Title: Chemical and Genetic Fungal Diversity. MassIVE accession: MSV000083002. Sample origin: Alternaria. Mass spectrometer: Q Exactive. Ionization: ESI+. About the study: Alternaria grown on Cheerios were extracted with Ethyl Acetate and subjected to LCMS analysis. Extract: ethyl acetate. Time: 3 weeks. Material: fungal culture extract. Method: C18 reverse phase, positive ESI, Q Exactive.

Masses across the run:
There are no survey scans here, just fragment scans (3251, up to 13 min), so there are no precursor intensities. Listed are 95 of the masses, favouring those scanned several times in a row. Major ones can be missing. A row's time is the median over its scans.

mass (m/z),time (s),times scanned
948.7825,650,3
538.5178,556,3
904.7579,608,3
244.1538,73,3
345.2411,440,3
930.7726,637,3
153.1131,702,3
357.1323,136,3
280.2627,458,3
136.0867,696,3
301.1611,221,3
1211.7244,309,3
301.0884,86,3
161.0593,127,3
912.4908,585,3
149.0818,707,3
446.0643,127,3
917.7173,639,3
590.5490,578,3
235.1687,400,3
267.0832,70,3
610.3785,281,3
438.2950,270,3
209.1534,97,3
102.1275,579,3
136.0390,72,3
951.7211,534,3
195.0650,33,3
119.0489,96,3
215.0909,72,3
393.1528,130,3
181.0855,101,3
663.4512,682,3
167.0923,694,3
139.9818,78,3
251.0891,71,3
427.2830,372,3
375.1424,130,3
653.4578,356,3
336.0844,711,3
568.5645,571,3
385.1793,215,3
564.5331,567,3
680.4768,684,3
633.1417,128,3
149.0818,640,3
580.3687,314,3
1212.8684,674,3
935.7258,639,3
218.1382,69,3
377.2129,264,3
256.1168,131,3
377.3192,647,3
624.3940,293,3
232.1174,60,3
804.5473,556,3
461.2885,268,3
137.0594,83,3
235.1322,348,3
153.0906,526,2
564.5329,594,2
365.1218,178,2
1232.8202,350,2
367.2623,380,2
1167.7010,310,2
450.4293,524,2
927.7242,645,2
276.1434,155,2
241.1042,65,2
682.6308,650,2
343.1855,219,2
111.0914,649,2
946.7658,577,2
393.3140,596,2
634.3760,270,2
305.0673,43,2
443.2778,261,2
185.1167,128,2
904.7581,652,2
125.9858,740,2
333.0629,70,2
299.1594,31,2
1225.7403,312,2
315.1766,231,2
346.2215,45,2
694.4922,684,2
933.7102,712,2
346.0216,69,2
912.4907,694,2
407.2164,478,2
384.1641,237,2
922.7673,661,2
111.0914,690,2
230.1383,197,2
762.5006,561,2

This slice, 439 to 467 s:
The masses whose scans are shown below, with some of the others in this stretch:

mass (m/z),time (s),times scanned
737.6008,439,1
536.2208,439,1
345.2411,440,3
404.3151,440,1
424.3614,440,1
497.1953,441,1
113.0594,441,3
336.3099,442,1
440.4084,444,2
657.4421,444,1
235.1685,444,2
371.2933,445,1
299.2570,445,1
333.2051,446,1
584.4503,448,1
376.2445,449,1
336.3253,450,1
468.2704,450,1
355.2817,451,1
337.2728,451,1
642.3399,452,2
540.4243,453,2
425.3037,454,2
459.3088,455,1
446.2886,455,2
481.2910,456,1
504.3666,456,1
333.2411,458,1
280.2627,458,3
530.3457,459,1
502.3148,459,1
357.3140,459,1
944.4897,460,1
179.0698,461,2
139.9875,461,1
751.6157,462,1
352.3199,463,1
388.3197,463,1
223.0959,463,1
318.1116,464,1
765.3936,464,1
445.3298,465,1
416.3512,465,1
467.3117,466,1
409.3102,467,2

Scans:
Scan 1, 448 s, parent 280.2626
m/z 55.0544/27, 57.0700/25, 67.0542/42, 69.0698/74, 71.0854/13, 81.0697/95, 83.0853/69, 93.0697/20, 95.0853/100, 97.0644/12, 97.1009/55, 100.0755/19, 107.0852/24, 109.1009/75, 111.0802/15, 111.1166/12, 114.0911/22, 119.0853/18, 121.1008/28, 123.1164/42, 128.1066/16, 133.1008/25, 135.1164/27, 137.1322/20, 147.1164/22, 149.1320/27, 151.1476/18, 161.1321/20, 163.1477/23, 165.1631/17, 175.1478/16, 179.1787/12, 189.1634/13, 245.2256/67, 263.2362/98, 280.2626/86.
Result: Ion formula C18H34NO+; adduct and structure open. Likely class: Fatty Acyls.
Peak assignments: 55.0544 = C4H7+ | 57.0700 = C4H9+ | 67.0542 = C5H7+ | 69.0698 = C5H9+ | 71.0854 = C5H11+ | 81.0697 = C6H9+ | 83.0853 = C6H11+ | 93.0697 = C7H9+ | 95.0853 = C7H11+ | 97.0644 = C6H9O+ | 97.1009 = C7H13+ | 100.0755 = C5H10NO+ | 107.0852 = C8H11+ | 109.1009 = C8H13+ | 111.0802 = C7H11O+ | 111.1166 = C8H15+ | 114.0911 = C6H12NO+ | 119.0853 = C9H11+ | 121.1008 = C9H13+ | 123.1164 = C9H15+ | 128.1066 = C7H14NO+ | 133.1008 = C10H13+ | 135.1164 = C10H15+ | 137.1322 = C10H17+ | 147.1164 = C11H15+ | 149.1320 = C11H17+ | 151.1476 = C11H19+ | 163.1477 = C12H19+ | 165.1631 = C12H21+ | 179.1787 = C13H23+ | 245.2256 = C18H29+ loss of H2O + NH3 | 263.2362 = C18H31O+ loss of NH3 | 280.2626 = C18H34NO+ (precursor)

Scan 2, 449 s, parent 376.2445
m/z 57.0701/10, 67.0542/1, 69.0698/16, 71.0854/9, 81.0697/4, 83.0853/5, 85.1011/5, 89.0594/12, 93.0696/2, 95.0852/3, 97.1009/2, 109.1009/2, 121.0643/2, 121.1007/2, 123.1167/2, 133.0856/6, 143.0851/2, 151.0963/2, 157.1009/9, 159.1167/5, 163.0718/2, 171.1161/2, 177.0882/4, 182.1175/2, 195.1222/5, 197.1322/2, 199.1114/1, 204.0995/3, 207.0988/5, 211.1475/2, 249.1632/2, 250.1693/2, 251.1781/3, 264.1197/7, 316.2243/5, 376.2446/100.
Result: Likely formula C20H35NO4 ([M+Na]+, ion C20H35NNaO4+).
Peak assignments: 57.0701 = C4H9+ | 67.0542 = C5H7+ | 69.0698 = C5H9+ | 71.0854 = C5H11+ | 81.0697 = C6H9+ | 83.0853 = C6H11+ | 85.1011 = C6H13+ | 93.0696 = C7H9+ | 95.0852 = C7H11+ | 97.1009 = C7H13+ | 109.1009 = C8H13+ | 121.0643 = C8H9O+ | 121.1007 = C9H13+ | 123.1167 = C9H15+ | 143.0851 = C11H11+ | 151.0963 = C6H15O4+ | 157.1009 = C12H13+ | 159.1167 = C12H15+ | 163.0718 = C8H12NaO2+ | 171.1161 = C13H15+ | 177.0882 = C9H14NaO2+ | 182.1175 = C10H16NO2+ | 197.1322 = C15H17+ | 199.1114 = C14H15O+ | 204.0995 = C10H15NNaO2+ | 207.0988 = C10H16NaO3+ | 249.1632 = C19H21+ | 251.1781 = C19H23+ | 264.1197 = C12H19NNaO4+ | 316.2243 = C18H31NNaO2+ loss of C2H4O2 | 376.2446 = C20H35NNaO4+ (precursor)

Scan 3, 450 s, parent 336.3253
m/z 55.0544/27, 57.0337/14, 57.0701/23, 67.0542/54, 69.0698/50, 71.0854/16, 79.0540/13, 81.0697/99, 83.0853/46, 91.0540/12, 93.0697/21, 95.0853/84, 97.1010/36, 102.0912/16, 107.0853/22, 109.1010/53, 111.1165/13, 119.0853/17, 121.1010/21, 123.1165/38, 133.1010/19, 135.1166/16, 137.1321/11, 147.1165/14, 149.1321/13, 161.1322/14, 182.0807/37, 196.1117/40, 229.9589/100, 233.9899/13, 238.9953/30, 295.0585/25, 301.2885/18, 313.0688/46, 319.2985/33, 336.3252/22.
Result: Ion formula C22H42NO+; adduct and structure open.
Peak assignments: 55.0544 = C4H7+ | 57.0337 = C3H5O+ | 57.0701 = C4H9+ | 67.0542 = C5H7+ | 69.0698 = C5H9+ | 71.0854 = C5H11+ | 79.0540 = C6H7+ | 81.0697 = C6H9+ | 83.0853 = C6H11+ | 91.0540 = C7H7+ | 93.0697 = C7H9+ | 95.0853 = C7H11+ | 97.1010 = C7H13+ | 102.0912 = C5H12NO+ | 107.0853 = C8H11+ | 109.1010 = C8H13+ | 111.1165 = C8H15+ | 119.0853 = C9H11+ | 121.1010 = C9H13+ | 123.1165 = C9H15+ | 133.1010 = C10H13+ | 135.1166 = C10H15+ | 137.1321 = C10H17+ | 147.1165 = C11H15+ | 149.1321 = C11H17+ | 161.1322 = C12H17+ | 301.2885 = C22H37+ loss of H2O + NH3 | 319.2985 = C22H39O+ loss of NH3 | 336.3252 = C22H42NO+ (precursor)

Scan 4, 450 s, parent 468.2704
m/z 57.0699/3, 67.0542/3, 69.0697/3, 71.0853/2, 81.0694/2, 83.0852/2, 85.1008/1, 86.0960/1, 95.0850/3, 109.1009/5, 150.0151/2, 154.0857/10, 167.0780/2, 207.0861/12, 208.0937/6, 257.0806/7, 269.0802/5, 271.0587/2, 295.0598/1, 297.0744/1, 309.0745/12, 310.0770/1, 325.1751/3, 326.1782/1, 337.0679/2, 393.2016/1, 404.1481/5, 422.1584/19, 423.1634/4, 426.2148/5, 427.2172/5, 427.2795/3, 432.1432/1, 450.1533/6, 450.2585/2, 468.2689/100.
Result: Ion formula probably C26H39NNaO5+. A better scan would help confirm this.

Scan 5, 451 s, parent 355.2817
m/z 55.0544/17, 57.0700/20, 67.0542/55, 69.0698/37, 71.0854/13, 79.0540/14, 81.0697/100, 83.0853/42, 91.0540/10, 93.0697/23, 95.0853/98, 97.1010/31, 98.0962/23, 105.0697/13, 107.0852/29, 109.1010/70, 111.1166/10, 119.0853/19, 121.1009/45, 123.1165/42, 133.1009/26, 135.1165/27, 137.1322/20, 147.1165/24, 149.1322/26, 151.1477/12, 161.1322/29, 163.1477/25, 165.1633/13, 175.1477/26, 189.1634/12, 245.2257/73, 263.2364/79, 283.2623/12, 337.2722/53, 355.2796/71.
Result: Neutral losses: H2O to 337.2722. Low-mass fragments fit 151.1477 C11H19+, 149.1322 C11H17+, 147.1165 C11H15+, 137.1322 C10H17+, 135.1165 C10H15+, 133.1009 C10H13+, 123.1165 C9H15+, 121.1009 C9H13+, 119.0853 C9H11+, 111.1166 C8H15+, 109.1010 C8H13+, 107.0852 C8H11+, 105.0697 C8H9+, 98.0962 C6H12N+, 97.1010 C7H13+, 95.0853 C7H11+, 93.0697 C7H9+, 91.0540 C7H7+, 83.0853 C6H11+, 81.0697 C6H9+, 79.0540 C6H7+, 71.0854 C5H11+, 69.0698 C5H9+, 67.0542 C5H7+, 57.0700 C4H9+, 55.0544 C4H7+. No confident formula. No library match.

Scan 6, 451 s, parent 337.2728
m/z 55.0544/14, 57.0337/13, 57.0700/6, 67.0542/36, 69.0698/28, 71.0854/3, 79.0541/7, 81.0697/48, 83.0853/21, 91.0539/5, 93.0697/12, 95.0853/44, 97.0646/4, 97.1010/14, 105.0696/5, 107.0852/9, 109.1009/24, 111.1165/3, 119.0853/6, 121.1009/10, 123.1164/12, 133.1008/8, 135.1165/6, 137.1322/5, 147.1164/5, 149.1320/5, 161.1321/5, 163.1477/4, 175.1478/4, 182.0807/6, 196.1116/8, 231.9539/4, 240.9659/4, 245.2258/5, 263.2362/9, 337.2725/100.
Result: Likely the lipid MG 18:2 (C21H38O4, [M+H-H2O]+).
Peak assignments: 55.0544 = C4H7+ | 57.0337 = C3H5O+ | 57.0700 = C4H9+ | 67.0542 = C5H7+ | 69.0698 = C5H9+ | 71.0854 = C5H11+ | 79.0541 = C6H7+ | 81.0697 = C6H9+ | 83.0853 = C6H11+ | 91.0539 = C7H7+ | 93.0697 = C7H9+ | 95.0853 = C7H11+ | 97.0646 = C6H9O+ | 97.1010 = C7H13+ | 105.0696 = C8H9+ | 107.0852 = C8H11+ | 109.1009 = C8H13+ | 111.1165 = C8H15+ | 119.0853 = C9H11+ | 121.1009 = C9H13+ | 123.1164 = C9H15+ | 133.1008 = C10H13+ | 135.1165 = C10H15+ | 137.1322 = C10H17+ | 147.1164 = C11H15+ | 149.1320 = C11H17+ | 161.1321 = C12H17+ | 163.1477 = C12H19+ | 175.1478 = C13H19+ | 245.2258 = C18H29+ loss of C3H8O3 | 263.2362 = C18H31O+ loss of C3H6O2 | 337.2725 = C21H37O3+ (precursor)

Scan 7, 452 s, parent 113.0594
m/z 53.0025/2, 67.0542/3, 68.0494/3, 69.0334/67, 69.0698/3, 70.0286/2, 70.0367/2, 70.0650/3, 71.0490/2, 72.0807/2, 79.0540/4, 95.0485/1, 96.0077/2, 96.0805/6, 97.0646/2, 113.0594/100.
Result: [M+H-H2O]+ of C6H10O3; best candidate, uncertain: (Hydroxyethyl)methacrylate, C=C(C)C(=O)OCCO.
Structure candidates for C6H10O3 [M+H-H2O]+, most likely first: 0.67 (Hydroxyethyl)methacrylate, C=C(C)C(=O)OCCO | 0.33 none of these
Peak assignments: 67.0542 = C5H7+ loss of CH2O2 | 69.0334 = C4H5O+ loss of C2H4O | 69.0698 = C5H9+ loss of CO2 | 113.0594 = C6H9O2+ (precursor)

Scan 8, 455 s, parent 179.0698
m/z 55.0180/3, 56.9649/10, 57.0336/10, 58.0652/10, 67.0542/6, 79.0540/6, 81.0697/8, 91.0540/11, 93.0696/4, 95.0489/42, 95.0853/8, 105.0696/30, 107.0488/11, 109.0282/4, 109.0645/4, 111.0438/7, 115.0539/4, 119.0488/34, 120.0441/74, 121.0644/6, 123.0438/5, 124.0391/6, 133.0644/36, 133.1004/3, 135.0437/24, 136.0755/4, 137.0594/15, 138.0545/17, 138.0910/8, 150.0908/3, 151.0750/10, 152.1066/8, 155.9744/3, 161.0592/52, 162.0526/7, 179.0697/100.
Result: Likely formula C10H10O3 ([M+H]+, ion C10H11O3+).
Peak assignments: 55.0180 = C3H3O+ | 57.0336 = C3H5O+ | 67.0542 = C5H7+ | 79.0540 = C6H7+ | 81.0697 = C6H9+ loss of C4H2O3 | 91.0540 = C7H7+ loss of C3H4O3 | 93.0696 = C7H9+ loss of C3H2O3 | 95.0489 = C6H7O+ loss of C4H4O2 | 95.0853 = C7H11+ loss of C3O3 | 105.0696 = C8H9+ loss of C2H2O3 | 107.0488 = C7H7O+ loss of C3H4O2 | 109.0282 = C6H5O2+ loss of C4H6O | 109.0645 = C7H9O+ loss of C3H2O2 | 111.0438 = C6H7O2+ loss of C4H4O | 115.0539 = C9H7+ loss of CH2O2 + H2O | 119.0488 = C8H7O+ loss of C2H4O2 | 121.0644 = C8H9O+ loss of C2H2O2 | 123.0438 = C7H7O2+ loss of C3H4O | 133.0644 = C9H9O+ loss of CH2O2 | 135.0437 = C8H7O2+ loss of C2H4O | 137.0594 = C8H9O2+ loss of C2H2O | 151.0750 = C9H11O2+ loss of CO | 161.0592 = C10H9O2+ loss of H2O | 179.0697 = C10H11O3+ (precursor)

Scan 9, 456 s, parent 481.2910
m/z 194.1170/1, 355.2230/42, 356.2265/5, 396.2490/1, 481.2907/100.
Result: Likely formula C28H42O5 ([M+Na]+, ion C28H42NaO5+). Likely class: Prenol lipids.
Peak assignments: 355.2230 = C21H32NaO3+ | 481.2907 = C28H42NaO5+ (precursor)

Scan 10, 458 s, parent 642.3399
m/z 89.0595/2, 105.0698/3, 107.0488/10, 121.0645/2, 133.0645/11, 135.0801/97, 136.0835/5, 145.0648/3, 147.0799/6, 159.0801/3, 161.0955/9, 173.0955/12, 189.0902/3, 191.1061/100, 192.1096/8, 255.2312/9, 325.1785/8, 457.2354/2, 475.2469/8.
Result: Likely CC(C)(c1ccc(OCC(O)COc2ccc(C(C)(C)c3ccc(OCC4CO4)cc3)cc2)cc1)c1ccc(OCC2CO2)cc1 (C39H44O7, [M+NH4]+). Likely class: Benzene and substituted derivatives.
Structure candidates for C39H44O7 [M+NH4]+, most likely first: 0.70 CC(C)(c1ccc(OCC(O)COc2ccc(C(C)(C)c3ccc(OCC4CO4)cc3)cc2)cc1)c1ccc(OCC2CO2)cc1 | 0.30 none of these
Peak assignments: 107.0488 = C7H7O+ | 133.0645 = C9H9O+ | 135.0801 = C9H11O+ | 147.0799 = C10H11O+ | 161.0955 = C11H13O+ | 173.0955 = C12H13O+ | 191.1061 = C12H15O2+ from *C(C)(C)c1ccc(OCC2CO2)cc1 | 255.2312 = C16H31O2+ | 325.1785 = C21H25O3+ | 475.2469 = C30H35O5+

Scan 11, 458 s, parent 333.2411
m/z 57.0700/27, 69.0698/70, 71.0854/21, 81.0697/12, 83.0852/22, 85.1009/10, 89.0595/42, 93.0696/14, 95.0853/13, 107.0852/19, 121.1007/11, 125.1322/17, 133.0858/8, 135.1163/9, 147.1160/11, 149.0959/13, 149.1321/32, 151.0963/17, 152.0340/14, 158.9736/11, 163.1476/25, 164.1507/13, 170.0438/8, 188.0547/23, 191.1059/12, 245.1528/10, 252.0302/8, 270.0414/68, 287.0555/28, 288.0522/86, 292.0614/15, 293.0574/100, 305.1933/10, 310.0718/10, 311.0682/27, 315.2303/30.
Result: Likely formula C21H32O3 ([M+H]+, ion C21H33O3+).

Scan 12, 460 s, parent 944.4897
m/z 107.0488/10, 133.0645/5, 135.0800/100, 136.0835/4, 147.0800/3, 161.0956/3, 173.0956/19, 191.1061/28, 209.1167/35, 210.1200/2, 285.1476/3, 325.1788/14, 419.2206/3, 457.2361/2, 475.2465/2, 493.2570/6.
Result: Likely formula C57H66O11 ([M+NH4]+, ion C57H70NO11+).
Structure candidates for C57H66O11 [M+NH4]+, most likely first: 0.16 CC(C)(c1ccc(OCC(O)CO)cc1)c1ccc(OCC(O)COc2ccc(C(C)(C)c3ccc(OCC(O)COc4ccc(C(C)(C)c5ccc(OCC6CO6)cc5)cc4)cc3)cc2)cc1 (in silico) | 0.84 none of these
Peak assignments: 107.0488 = C7H7O+ | 133.0645 = C9H9O+ | 135.0800 = C9H11O+ | 173.0956 = C12H13O+ | 191.1061 = C12H15O2+ | 209.1167 = C12H17O3+ | 325.1788 = C21H25O3+ | 493.2570 = C30H37O6+

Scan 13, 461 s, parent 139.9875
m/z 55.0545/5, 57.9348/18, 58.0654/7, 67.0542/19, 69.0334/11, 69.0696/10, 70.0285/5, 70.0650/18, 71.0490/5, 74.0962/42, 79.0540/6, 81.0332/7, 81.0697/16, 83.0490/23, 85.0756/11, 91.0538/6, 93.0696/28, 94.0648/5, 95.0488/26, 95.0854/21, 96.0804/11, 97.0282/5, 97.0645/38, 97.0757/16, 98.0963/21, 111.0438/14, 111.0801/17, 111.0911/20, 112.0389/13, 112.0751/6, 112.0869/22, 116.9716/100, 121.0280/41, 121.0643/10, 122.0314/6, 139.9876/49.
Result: No confident formula. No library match.

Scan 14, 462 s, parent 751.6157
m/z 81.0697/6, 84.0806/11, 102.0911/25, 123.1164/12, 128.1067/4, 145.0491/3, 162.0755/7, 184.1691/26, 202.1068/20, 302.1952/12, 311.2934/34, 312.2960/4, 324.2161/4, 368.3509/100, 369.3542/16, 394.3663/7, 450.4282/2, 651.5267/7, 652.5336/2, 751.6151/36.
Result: Low-mass fragments fit 162.0755 C6H12NO4+, 123.1164 C9H15+, 102.0911 C5H12NO+, 84.0806 C5H10N+, 81.0697 C6H9+. Ranked ion formulas (unconfirmed): C44H83N2O7+ 0.14. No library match.

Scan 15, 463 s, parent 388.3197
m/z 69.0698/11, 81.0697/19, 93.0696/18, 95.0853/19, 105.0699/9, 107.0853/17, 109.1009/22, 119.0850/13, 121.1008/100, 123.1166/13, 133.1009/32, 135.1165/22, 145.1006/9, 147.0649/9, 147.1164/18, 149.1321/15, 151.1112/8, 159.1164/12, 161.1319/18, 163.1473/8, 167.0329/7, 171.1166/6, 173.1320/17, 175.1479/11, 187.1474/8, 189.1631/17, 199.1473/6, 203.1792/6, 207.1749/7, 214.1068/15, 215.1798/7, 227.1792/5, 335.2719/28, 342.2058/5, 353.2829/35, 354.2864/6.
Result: Level 3: related to the [M+NH4]+ ion of 24-oxocholesterol (LMST01010133), CC(C)C(=O)CCC(C)C1CCC2C3CC=C4CC(O)CCC4(C)C3CCC12C, with -C2H6 (-30.0470 Da). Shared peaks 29, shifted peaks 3. That gives C25H38O2 ([M+NH4]+). The link is tentative.
Peak assignments: 69.0698 = C5H9+ | 81.0697 = C6H9+ | 93.0696 = C7H9+ | 95.0853 = C7H11+ | 105.0699 = C8H9+ | 107.0853 = C8H11+ | 109.1009 = C8H13+ | 119.0850 = C9H11+ | 121.1008 = C9H13+ | 123.1166 = C9H15+ | 133.1009 = C10H13+ | 135.1165 = C10H15+ | 145.1006 = C11H13+ | 147.1164 = C11H15+ | 149.1321 = C11H17+ | 151.1112 = C10H15O+ | 159.1164 = C12H15+ | 161.1319 = C12H17+ | 163.1473 = C12H19+ | 171.1166 = C13H15+ | 173.1320 = C13H17+ | 175.1479 = C13H19+ | 187.1474 = C14H19+ | 189.1631 = C14H21+ | 199.1473 = C15H19+ | 215.1798 = C16H23+ | 227.1792 = C17H23+ | 335.2719 = C25H35+ loss of 2 H2O + NH3 | 353.2829 = C25H37O+ loss of H2O + NH3

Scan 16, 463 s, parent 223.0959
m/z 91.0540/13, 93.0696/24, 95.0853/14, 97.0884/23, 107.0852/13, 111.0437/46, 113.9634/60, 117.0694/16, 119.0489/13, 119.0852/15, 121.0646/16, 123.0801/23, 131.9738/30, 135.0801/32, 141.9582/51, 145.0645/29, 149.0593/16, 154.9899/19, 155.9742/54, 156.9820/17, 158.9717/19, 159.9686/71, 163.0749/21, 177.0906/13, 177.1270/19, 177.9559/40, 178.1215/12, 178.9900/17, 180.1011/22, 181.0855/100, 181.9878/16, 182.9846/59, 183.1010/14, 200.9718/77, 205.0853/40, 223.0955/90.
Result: Likely formula C12H14O4 ([M+H]+, ion C12H15O4+). Much of the strong signal is not assigned to this ion.

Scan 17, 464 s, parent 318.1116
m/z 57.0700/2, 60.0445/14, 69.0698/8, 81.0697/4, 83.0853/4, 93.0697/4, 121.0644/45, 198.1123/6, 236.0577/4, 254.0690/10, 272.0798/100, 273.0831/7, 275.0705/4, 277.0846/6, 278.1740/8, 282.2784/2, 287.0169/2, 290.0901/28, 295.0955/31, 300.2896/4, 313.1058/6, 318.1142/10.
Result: Low-mass fragments fit 121.0644 C8H9O+, 69.0698 C5H9+, 60.0445 C2H6NO+. No confident formula. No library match.

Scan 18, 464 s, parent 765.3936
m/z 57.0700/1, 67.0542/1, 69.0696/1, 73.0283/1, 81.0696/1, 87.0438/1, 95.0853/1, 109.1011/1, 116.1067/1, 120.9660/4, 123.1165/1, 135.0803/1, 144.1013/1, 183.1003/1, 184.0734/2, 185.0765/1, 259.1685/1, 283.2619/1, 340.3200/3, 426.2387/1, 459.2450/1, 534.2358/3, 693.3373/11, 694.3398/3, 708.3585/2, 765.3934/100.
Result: Low-mass fragments fit 144.1013 C7H14NO2+, 135.0803 C9H11O+, 123.1165 C9H15+, 116.1067 C6H14NO+, 109.1011 C8H13+, 95.0853 C7H11+, 87.0438 C4H7O2+, 81.0696 C6H9+, 73.0283 C3H5O2+, 69.0696 C5H9+, 57.0700 C4H9+. No confident formula. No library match.

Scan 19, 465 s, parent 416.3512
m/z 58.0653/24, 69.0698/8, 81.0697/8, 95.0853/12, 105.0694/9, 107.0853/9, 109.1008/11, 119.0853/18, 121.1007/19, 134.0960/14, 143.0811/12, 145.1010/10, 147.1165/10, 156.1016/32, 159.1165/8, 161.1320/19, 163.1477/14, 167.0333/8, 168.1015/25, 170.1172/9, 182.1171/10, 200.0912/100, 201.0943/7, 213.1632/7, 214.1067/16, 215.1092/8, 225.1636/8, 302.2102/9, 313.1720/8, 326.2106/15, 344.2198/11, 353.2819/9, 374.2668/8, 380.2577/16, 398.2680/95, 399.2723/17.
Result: Low-mass fragments fit 170.1172 C9H16NO2+, 163.1477 C12H19+, 161.1320 C12H17+, 159.1165 C12H15+, 156.1016 C8H14NO2+, 147.1165 C11H15+, 145.1010 C11H13+, 143.0811 C6H11N2O2+, 134.0960 C9H12N+, 121.1007 C9H13+, 119.0853 C9H11+, 109.1008 C8H13+, 107.0853 C8H11+, 105.0694 C8H9+, 95.0853 C7H11+, 81.0697 C6H9+, 69.0698 C5H9+, 58.0653 C3H8N+. No confident formula. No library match.

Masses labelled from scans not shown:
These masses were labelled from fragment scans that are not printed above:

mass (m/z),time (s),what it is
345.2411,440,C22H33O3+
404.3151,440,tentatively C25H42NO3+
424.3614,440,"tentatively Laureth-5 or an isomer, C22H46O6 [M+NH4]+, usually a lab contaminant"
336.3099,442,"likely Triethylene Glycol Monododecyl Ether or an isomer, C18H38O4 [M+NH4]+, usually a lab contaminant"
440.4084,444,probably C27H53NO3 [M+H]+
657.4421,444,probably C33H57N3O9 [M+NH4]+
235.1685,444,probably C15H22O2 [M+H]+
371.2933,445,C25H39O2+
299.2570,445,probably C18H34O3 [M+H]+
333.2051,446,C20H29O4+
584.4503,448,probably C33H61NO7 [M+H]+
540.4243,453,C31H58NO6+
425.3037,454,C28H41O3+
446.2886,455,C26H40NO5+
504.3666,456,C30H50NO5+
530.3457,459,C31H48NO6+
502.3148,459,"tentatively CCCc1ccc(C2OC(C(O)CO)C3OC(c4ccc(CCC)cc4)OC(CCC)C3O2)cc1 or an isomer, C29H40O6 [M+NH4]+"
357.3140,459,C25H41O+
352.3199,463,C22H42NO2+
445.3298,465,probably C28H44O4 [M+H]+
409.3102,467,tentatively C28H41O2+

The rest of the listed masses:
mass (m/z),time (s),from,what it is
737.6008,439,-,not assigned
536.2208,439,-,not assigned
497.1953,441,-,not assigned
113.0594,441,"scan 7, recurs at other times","tentatively (Hydroxyethyl)methacrylate, C6H10O3 [M+H-H2O]+, usually a lab contaminant (perhaps background, or a peak's tail)"
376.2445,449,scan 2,probably C20H35NO4 [M+Na]+
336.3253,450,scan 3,C22H42NO+
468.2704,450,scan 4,tentatively C26H39NNaO5+
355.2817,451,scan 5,not assigned
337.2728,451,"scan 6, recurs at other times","likely MG 18:2, C21H38O4 [M+H-H2O]+ (perhaps background, or a peak's tail)"
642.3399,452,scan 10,"likely CC(C)(c1ccc(OCC(O)COc2ccc(C(C)(C)c3ccc(OCC4CO4)cc3)cc2)cc1)c1ccc(OCC2CO2)cc1, C39H44O7 [M+NH4]+, usually a lab contaminant"
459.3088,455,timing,probably [M+H]+ of the molecule that gives 481.2910 (C28H42O5)
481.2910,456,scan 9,probably C28H42O5 [M+Na]+
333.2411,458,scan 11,probably C21H32O3 [M+H]+
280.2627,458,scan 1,C18H34NO+
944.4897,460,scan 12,probably C57H66O11 [M+NH4]+
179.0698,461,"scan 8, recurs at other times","probably C10H10O3 [M+H]+ (perhaps background, or a peak's tail)"
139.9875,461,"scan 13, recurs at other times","not assigned (perhaps background, or a peak's tail)"
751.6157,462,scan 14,not assigned
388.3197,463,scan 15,probably C25H38O2 [M+NH4]+
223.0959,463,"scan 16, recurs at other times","probably C12H14O4 [M+H]+ (the spectrum may be mixed) (perhaps background, or a peak's tail)"
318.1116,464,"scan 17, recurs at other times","not assigned (perhaps background, or a peak's tail)"
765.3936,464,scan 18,not assigned
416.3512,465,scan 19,not assigned
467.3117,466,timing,probably [M+Na]+ of the molecule that gives 445.3298 (C28H44O4)

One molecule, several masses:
- At 456 s, 2 masses probably come from one molecule, C28H42O5: 481.2910 [M+Na]+ and 459.3088 [M+H]+.
- At 465 s, 2 masses probably come from one molecule, C28H44O4: 445.3298 [M+H]+ and 467.3117 [M+Na]+.